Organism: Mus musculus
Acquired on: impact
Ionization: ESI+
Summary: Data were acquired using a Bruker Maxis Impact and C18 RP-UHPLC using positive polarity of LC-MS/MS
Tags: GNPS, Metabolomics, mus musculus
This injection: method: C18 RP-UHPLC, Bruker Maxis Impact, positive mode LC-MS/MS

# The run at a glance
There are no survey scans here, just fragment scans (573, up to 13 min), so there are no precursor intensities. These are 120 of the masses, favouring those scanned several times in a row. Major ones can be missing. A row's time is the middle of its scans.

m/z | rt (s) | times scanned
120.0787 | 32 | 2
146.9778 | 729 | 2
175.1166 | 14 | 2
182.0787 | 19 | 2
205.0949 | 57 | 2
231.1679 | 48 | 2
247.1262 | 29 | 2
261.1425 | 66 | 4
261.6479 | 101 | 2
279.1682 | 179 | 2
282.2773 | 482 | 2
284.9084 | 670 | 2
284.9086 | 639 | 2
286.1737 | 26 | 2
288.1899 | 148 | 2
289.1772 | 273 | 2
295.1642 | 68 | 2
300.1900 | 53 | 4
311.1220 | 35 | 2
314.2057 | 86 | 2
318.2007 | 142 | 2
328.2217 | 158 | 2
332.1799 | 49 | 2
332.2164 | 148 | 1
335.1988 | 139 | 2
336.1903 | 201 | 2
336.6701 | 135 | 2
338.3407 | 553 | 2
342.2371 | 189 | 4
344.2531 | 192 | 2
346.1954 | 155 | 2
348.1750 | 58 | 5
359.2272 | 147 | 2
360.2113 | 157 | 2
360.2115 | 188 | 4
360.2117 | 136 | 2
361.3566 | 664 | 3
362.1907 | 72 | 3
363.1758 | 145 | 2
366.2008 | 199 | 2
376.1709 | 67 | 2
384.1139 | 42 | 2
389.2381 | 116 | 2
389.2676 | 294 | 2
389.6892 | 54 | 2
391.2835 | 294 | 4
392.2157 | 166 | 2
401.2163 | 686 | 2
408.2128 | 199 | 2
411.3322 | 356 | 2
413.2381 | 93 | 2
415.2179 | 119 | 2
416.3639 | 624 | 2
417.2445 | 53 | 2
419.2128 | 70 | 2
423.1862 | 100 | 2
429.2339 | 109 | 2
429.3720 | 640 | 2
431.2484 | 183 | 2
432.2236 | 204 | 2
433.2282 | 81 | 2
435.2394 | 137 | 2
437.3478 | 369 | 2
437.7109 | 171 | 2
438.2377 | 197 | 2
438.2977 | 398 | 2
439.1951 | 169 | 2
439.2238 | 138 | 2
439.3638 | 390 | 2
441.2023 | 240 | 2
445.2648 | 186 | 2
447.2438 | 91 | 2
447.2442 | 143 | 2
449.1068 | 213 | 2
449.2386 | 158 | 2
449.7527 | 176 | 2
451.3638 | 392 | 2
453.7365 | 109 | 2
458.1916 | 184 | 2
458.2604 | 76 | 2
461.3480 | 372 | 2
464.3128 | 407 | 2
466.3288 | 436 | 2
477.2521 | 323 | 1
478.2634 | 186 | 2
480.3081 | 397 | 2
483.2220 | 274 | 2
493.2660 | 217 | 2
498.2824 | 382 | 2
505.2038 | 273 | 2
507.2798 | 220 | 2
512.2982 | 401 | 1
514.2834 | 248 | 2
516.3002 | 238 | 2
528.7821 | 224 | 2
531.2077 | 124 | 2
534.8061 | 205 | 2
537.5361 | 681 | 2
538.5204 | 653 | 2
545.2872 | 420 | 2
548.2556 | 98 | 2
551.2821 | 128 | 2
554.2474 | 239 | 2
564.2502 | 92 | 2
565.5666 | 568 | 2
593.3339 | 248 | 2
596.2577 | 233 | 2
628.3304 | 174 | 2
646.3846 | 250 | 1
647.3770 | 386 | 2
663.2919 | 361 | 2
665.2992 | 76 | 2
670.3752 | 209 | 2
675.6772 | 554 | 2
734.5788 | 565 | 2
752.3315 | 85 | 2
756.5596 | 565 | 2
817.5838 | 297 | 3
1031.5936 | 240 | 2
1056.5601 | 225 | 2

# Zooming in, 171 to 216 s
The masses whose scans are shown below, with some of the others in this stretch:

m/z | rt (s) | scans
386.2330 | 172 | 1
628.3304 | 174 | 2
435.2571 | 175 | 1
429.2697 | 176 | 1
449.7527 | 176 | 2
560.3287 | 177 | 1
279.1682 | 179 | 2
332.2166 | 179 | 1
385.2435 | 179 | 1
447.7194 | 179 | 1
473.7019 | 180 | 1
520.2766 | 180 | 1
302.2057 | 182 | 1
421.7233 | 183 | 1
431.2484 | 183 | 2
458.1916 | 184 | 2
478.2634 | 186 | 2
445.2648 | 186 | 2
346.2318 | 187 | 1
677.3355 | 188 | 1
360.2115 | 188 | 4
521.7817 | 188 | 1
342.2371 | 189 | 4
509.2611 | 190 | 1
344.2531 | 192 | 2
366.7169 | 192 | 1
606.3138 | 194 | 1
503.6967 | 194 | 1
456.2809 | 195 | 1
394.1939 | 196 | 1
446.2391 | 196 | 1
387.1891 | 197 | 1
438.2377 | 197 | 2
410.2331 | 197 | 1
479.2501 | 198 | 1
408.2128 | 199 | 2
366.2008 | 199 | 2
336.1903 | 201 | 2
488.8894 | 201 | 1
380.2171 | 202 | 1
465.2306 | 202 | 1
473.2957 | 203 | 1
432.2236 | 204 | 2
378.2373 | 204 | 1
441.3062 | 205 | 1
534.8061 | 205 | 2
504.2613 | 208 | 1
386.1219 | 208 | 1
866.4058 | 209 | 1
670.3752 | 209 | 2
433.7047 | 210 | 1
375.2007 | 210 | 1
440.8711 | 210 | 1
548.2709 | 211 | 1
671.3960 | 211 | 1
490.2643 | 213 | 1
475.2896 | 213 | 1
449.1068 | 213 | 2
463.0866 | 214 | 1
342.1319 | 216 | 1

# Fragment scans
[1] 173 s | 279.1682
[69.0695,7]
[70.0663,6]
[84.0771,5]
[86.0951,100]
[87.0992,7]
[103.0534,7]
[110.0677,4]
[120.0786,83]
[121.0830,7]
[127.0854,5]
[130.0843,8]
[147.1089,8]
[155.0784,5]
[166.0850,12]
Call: Neutral formula C15H22N2O3 ([M+H]+); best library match H-Leu-Phe-OH, SMILES CC(C)CC(N)C(=O)NC(Cc1ccccc1)C(=O)O. Regioisomers cannot be ruled out by MS2. Compound class: Organic acids and derivatives > Carboxylic acids and derivatives.

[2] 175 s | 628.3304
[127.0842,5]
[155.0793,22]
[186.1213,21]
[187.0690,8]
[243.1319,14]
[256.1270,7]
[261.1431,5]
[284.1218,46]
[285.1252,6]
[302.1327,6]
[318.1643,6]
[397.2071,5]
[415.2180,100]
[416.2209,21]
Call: C27H46N7O10+; most likely C27H45N7O10 as [M+H]+. No structure assigned. (p = 0.99).
Candidates for C27H45N7O10 [M+H]+, with the chance of each: CCC(C)C(NC(=O)C(CCC(=O)O)NC(=O)CNC(=O)C1CCCN1C(=O)C(NC(=O)C(N)CC(N)=O)C(C)C)C(=O)O (in silico) 0.08 | CC(C)CC(NC(=O)C(CCC(=O)O)NC(=O)CNC(=O)C1CCCN1C(=O)C(NC(=O)C(N)CC(N)=O)C(C)C)C(=O)O (in silico) 0.03 | none of these 0.89

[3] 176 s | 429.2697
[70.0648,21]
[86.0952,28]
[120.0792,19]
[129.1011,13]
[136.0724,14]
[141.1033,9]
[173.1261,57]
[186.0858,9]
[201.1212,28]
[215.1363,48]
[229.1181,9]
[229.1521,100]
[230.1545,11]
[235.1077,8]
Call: C20H37N4O6+; most likely C20H36N4O6 as [M+H]+. No structure assigned. (p = 0.96)

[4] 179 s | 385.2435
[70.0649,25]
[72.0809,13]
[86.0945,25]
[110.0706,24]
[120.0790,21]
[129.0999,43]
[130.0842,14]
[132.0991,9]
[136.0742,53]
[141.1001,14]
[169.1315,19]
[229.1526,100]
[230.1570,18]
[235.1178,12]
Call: C18H33N4O5+; most likely C18H32N4O5 as [M+H]+. No structure assigned. (p = 0.93).
Candidates for C18H32N4O5 [M+H]+, with the chance of each: CCC(C)C(NC(=O)C1CCCN1C(=O)C(NC(=O)CN)C(C)C)C(=O)O (in silico) 0.12 | CC(C)CC(NC(=O)C1CCCN1C(=O)C(NC(=O)CN)C(C)C)C(=O)O (in silico) 0.05 | none of these 0.83

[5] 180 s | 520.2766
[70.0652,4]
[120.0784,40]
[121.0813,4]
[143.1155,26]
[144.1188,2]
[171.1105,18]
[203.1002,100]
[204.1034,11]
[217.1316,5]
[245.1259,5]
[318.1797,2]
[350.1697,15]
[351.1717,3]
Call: C25H38N5O7+; most likely C25H37N5O7 as [M+H]+. No structure assigned. (p = 1.00) Class: Polypeptides.

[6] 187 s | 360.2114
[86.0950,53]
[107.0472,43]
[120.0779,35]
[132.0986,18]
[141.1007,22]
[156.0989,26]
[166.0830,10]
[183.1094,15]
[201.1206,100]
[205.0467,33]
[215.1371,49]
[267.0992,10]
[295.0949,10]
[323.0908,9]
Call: C16H30N3O6+; most likely C16H29N3O6 as [M+H]+. No structure assigned. (p = 0.92)

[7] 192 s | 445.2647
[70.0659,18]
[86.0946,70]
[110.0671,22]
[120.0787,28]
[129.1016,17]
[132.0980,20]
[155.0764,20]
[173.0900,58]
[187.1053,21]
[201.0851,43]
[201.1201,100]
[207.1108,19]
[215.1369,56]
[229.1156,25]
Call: C20H37N4O7+; most likely C20H36N4O7 as [M+H]+. No structure assigned. (p = 0.96)

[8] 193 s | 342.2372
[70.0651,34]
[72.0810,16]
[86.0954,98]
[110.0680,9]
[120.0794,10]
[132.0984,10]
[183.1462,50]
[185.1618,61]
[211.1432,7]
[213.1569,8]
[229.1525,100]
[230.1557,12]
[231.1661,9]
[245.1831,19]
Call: [M+H]+ of C17H31N3O4. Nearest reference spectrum diprotin A, CCC(C)C(N)C(=O)N1CCCC1C(=O)NC(C(=O)O)C(C)CC; the fit is partial, so an isomer is as likely. Class: Carboxylic acids and derivatives.

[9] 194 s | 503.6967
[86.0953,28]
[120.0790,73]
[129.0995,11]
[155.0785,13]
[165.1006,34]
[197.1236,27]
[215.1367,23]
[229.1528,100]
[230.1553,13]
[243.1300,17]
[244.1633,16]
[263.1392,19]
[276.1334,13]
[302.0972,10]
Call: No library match. No formula scored well. Small ions: 86.0953 C5H12N+. Often a marker: 86.0953 (leucine or isoleucine immonium); isomers are possible.

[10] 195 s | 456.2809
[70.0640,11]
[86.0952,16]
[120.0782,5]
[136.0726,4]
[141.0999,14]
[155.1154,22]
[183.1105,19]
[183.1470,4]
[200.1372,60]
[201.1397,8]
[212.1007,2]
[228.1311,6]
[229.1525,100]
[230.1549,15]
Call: Ion formula C21H38N5O6+; adduct and structure open. (p = 0.90)

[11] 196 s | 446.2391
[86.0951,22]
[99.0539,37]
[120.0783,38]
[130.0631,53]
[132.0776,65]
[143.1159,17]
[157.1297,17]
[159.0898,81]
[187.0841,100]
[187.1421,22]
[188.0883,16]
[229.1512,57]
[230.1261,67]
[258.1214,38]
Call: C22H32N5O5+; most likely C22H31N5O5 as [M+H]+. No structure assigned. (p = 0.98). Class: Polypeptides.
Candidates for C22H31N5O5 [M+H]+, with the chance of each: CC(N)C(=O)NC(Cc1c[nH]c2ccccc12)C(=O)NC(C)C(=O)NC(C(=O)O)C(C)C (in silico) 0.21 | none of these 0.79

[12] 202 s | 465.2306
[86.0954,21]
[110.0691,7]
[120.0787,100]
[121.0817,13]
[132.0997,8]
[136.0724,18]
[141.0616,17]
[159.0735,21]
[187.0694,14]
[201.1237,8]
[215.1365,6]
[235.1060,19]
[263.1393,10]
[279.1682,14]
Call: C22H33N4O7+; most likely C22H32N4O7 as [M+H]+. No structure assigned. (p = 0.89)

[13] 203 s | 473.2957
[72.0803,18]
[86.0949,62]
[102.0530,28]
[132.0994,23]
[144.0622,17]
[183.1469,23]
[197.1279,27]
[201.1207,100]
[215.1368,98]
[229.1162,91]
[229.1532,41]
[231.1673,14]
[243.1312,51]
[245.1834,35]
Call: C22H41N4O7+; most likely C22H40N4O7 as [M+H]+. No structure assigned. (p = 0.95)

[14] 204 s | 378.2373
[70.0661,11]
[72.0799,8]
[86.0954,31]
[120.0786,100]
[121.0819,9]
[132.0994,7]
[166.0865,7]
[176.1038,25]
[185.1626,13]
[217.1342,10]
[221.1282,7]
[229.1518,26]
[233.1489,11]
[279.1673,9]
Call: [M+H]+ of C20H31N3O4; a weak lead is Ile-Phe-Val, CCC(C)C(N)C(=O)NC(Cc1ccccc1)C(=O)NC(C(=O)O)C(C)C or something close to it. (p = 0.51)

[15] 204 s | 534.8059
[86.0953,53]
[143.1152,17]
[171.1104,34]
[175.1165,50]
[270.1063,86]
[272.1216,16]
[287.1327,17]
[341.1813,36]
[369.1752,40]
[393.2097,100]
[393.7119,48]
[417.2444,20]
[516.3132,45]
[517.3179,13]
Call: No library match. No formula scored well. Small ions: 86.0953 C5H12N+. Often a marker: 86.0953 (leucine or isoleucine immonium); isomers are possible.

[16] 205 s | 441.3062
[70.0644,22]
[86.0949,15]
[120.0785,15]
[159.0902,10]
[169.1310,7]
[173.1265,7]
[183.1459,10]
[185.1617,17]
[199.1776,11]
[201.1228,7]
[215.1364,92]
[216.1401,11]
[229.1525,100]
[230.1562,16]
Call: C22H41N4O5+; most likely C22H40N4O5 as [M+H]+. No structure assigned. (p = 0.97)

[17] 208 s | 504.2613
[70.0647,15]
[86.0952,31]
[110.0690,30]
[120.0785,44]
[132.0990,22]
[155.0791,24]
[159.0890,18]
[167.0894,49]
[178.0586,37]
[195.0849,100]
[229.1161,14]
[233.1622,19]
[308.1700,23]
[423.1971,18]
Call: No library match. No formula scored well. Small ions: 86.0952 C5H12N+, 70.0647 C4H8N+. Often a marker: 86.0952 (leucine or isoleucine immonium); isomers are possible.

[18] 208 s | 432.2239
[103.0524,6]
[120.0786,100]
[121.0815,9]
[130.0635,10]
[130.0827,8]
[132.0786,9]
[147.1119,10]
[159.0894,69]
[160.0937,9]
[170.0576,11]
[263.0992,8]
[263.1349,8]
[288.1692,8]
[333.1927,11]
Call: [M+H]+ of C21H29N5O5; a weak lead is CC(C)CC(NC(=O)C(N)Cc1c[nH]c2ccccc12)C(=O)NC(CC(N)=O)C(=O)O or something close to it. This scan alone may not settle the call. (p = 0.51)

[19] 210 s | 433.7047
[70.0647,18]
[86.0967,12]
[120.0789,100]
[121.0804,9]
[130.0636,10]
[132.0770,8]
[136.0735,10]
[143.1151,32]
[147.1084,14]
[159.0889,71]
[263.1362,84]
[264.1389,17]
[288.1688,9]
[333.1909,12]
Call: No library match. No formula scored well. Small ions: 130.0636 C9H8N+, 86.0967 C5H12N+, 70.0647 C4H8N+. Often a marker: 70.0647 (proline immonium); isomers are possible.

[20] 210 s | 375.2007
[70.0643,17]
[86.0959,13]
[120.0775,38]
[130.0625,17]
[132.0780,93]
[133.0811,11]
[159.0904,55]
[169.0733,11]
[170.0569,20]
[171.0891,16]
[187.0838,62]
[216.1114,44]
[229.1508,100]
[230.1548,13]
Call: [M+H]+ of C19H26N4O4; a weak lead is CCC(C)C(NC(=O)C(Cc1c[nH]c2ccccc12)NC(=O)CN)C(=O)O or something close to it. (p = 0.51).
Candidates for C19H26N4O4 [M+H]+, with the chance of each: CCC(C)C(NC(=O)C(Cc1c[nH]c2ccccc12)NC(=O)CN)C(=O)O 0.14 | CC(C)CC(NC(=O)C(Cc1c[nH]c2ccccc12)NC(=O)CN)C(=O)O 0.14 | none of these 0.72

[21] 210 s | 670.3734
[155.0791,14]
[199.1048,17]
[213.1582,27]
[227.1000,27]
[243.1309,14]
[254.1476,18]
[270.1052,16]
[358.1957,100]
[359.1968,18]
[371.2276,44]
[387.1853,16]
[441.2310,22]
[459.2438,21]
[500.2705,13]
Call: Best ion formula, uncertain: C30H52N7O10+. (p = 0.53)

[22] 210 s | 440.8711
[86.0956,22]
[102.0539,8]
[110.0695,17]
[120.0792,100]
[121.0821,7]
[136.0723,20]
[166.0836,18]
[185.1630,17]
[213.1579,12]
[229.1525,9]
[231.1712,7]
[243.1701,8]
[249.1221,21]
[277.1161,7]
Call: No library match. No formula scored well. Small ions: 102.0539 C4H8NO2+, 86.0956 C5H12N+. Often a marker: 86.0956 (leucine or isoleucine immonium); isomers are possible.

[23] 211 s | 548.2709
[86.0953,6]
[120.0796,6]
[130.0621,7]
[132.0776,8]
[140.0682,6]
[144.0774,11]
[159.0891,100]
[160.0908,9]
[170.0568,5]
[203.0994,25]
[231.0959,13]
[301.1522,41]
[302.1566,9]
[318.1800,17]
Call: C26H38N5O8+; most likely C26H37N5O8 as [M+H]+. No structure assigned. (p = 0.98) Class: Polypeptides.

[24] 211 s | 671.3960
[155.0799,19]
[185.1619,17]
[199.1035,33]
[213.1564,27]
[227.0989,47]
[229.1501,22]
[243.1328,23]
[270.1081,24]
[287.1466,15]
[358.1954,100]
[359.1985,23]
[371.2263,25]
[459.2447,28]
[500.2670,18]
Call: C31H55N6O10+; most likely C31H54N6O10 as [M+H]+. No structure assigned. This scan alone may not settle the call. (p = 0.87)

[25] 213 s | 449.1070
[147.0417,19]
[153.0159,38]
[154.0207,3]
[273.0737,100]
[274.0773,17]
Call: Ion formula C21H21O11+; adduct and structure open. (p = 0.98) Class: Flavonoids.

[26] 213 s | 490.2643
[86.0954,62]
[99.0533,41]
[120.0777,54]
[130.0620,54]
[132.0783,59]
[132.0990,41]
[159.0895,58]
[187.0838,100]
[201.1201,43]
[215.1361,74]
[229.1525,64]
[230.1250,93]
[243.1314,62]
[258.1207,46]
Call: C24H36N5O6+; most likely C24H35N5O6 as [M+H]+. No structure assigned. This scan alone may not settle the call. (p = 0.84)

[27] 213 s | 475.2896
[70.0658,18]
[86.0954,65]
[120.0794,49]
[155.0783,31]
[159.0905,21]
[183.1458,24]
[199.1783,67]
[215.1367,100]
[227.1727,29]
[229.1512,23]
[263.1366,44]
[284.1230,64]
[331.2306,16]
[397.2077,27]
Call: C25H39N4O5+; most likely C25H38N4O5 as [M+H]+. No structure assigned. This scan alone may not settle the call. (p = 0.89)

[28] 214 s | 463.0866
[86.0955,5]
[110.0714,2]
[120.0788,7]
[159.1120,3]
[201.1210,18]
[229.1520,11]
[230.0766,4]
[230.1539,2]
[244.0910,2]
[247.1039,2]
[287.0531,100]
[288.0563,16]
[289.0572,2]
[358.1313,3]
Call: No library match. No formula scored well. Precursor loses C6H8O6 to 287.0531. Small ions: 86.0955 C5H12N+.

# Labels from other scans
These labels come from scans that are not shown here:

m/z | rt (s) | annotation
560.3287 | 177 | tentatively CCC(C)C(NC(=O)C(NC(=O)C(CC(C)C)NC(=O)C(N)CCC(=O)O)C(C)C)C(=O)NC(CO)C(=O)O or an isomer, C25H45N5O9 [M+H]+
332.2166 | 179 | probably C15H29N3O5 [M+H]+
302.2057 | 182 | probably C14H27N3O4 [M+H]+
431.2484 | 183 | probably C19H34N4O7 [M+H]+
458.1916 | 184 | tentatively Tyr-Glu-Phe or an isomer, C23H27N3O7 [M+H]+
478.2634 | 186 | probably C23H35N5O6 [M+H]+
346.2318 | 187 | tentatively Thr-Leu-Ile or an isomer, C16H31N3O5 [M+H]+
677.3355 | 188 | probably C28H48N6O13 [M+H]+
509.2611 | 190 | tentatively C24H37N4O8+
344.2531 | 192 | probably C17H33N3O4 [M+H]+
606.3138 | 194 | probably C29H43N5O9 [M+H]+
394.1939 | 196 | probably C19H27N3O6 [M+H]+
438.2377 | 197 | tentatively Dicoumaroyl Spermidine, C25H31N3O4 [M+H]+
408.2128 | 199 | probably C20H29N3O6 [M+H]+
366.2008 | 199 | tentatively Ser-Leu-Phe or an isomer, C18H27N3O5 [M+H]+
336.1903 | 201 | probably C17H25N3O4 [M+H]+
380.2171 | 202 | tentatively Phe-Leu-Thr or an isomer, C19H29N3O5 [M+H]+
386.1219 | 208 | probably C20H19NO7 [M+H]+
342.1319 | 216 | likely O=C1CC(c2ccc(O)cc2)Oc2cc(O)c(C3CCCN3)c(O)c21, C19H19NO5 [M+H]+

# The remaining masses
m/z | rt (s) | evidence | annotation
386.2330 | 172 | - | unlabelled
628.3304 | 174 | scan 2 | probably C27H45N7O10 [M+H]+
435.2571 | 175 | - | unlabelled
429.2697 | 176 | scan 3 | probably C20H36N4O6 [M+H]+
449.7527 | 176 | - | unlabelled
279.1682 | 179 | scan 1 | putatively H-Leu-Phe-OH or an isomer, C15H22N2O3 [M+H]+
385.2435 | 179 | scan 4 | probably C18H32N4O5 [M+H]+
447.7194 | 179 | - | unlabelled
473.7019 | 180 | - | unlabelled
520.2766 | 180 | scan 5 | probably C25H37N5O7 [M+H]+
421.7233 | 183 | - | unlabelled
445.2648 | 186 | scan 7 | probably C20H36N4O7 [M+H]+
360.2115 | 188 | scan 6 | probably C16H29N3O6 [M+H]+
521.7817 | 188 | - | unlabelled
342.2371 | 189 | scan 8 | tentatively diprotin A or an isomer, C17H31N3O4 [M+H]+
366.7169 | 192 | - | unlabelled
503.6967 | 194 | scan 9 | unlabelled
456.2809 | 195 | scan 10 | C21H38N5O6+
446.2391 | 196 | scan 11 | probably C22H31N5O5 [M+H]+
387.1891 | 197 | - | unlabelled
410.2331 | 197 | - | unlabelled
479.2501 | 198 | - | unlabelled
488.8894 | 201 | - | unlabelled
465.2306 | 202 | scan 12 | probably C22H32N4O7 [M+H]+
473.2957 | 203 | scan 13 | probably C22H40N4O7 [M+H]+
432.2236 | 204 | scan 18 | tentatively CC(C)CC(NC(=O)C(N)Cc1c[nH]c2ccccc12)C(=O)NC(CC(N)=O)C(=O)O or an isomer, C21H29N5O5 [M+H]+
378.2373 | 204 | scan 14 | tentatively Ile-Phe-Val or an isomer, C20H31N3O4 [M+H]+
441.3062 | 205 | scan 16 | probably C22H40N4O5 [M+H]+
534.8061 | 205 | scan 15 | unlabelled
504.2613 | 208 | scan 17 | unlabelled
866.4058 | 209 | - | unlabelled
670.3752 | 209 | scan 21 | tentatively C30H52N7O10+
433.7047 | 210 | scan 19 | unlabelled
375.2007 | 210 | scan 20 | tentatively CCC(C)C(NC(=O)C(Cc1c[nH]c2ccccc12)NC(=O)CN)C(=O)O or an isomer, C19H26N4O4 [M+H]+
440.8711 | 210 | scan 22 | unlabelled
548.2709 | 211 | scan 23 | probably C26H37N5O8 [M+H]+
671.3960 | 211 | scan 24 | probably C31H54N6O10 [M+H]+
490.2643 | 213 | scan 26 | probably C24H35N5O6 [M+H]+
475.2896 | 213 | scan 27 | probably C25H38N4O5 [M+H]+
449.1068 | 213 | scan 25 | C21H21O11+
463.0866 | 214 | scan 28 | unlabelled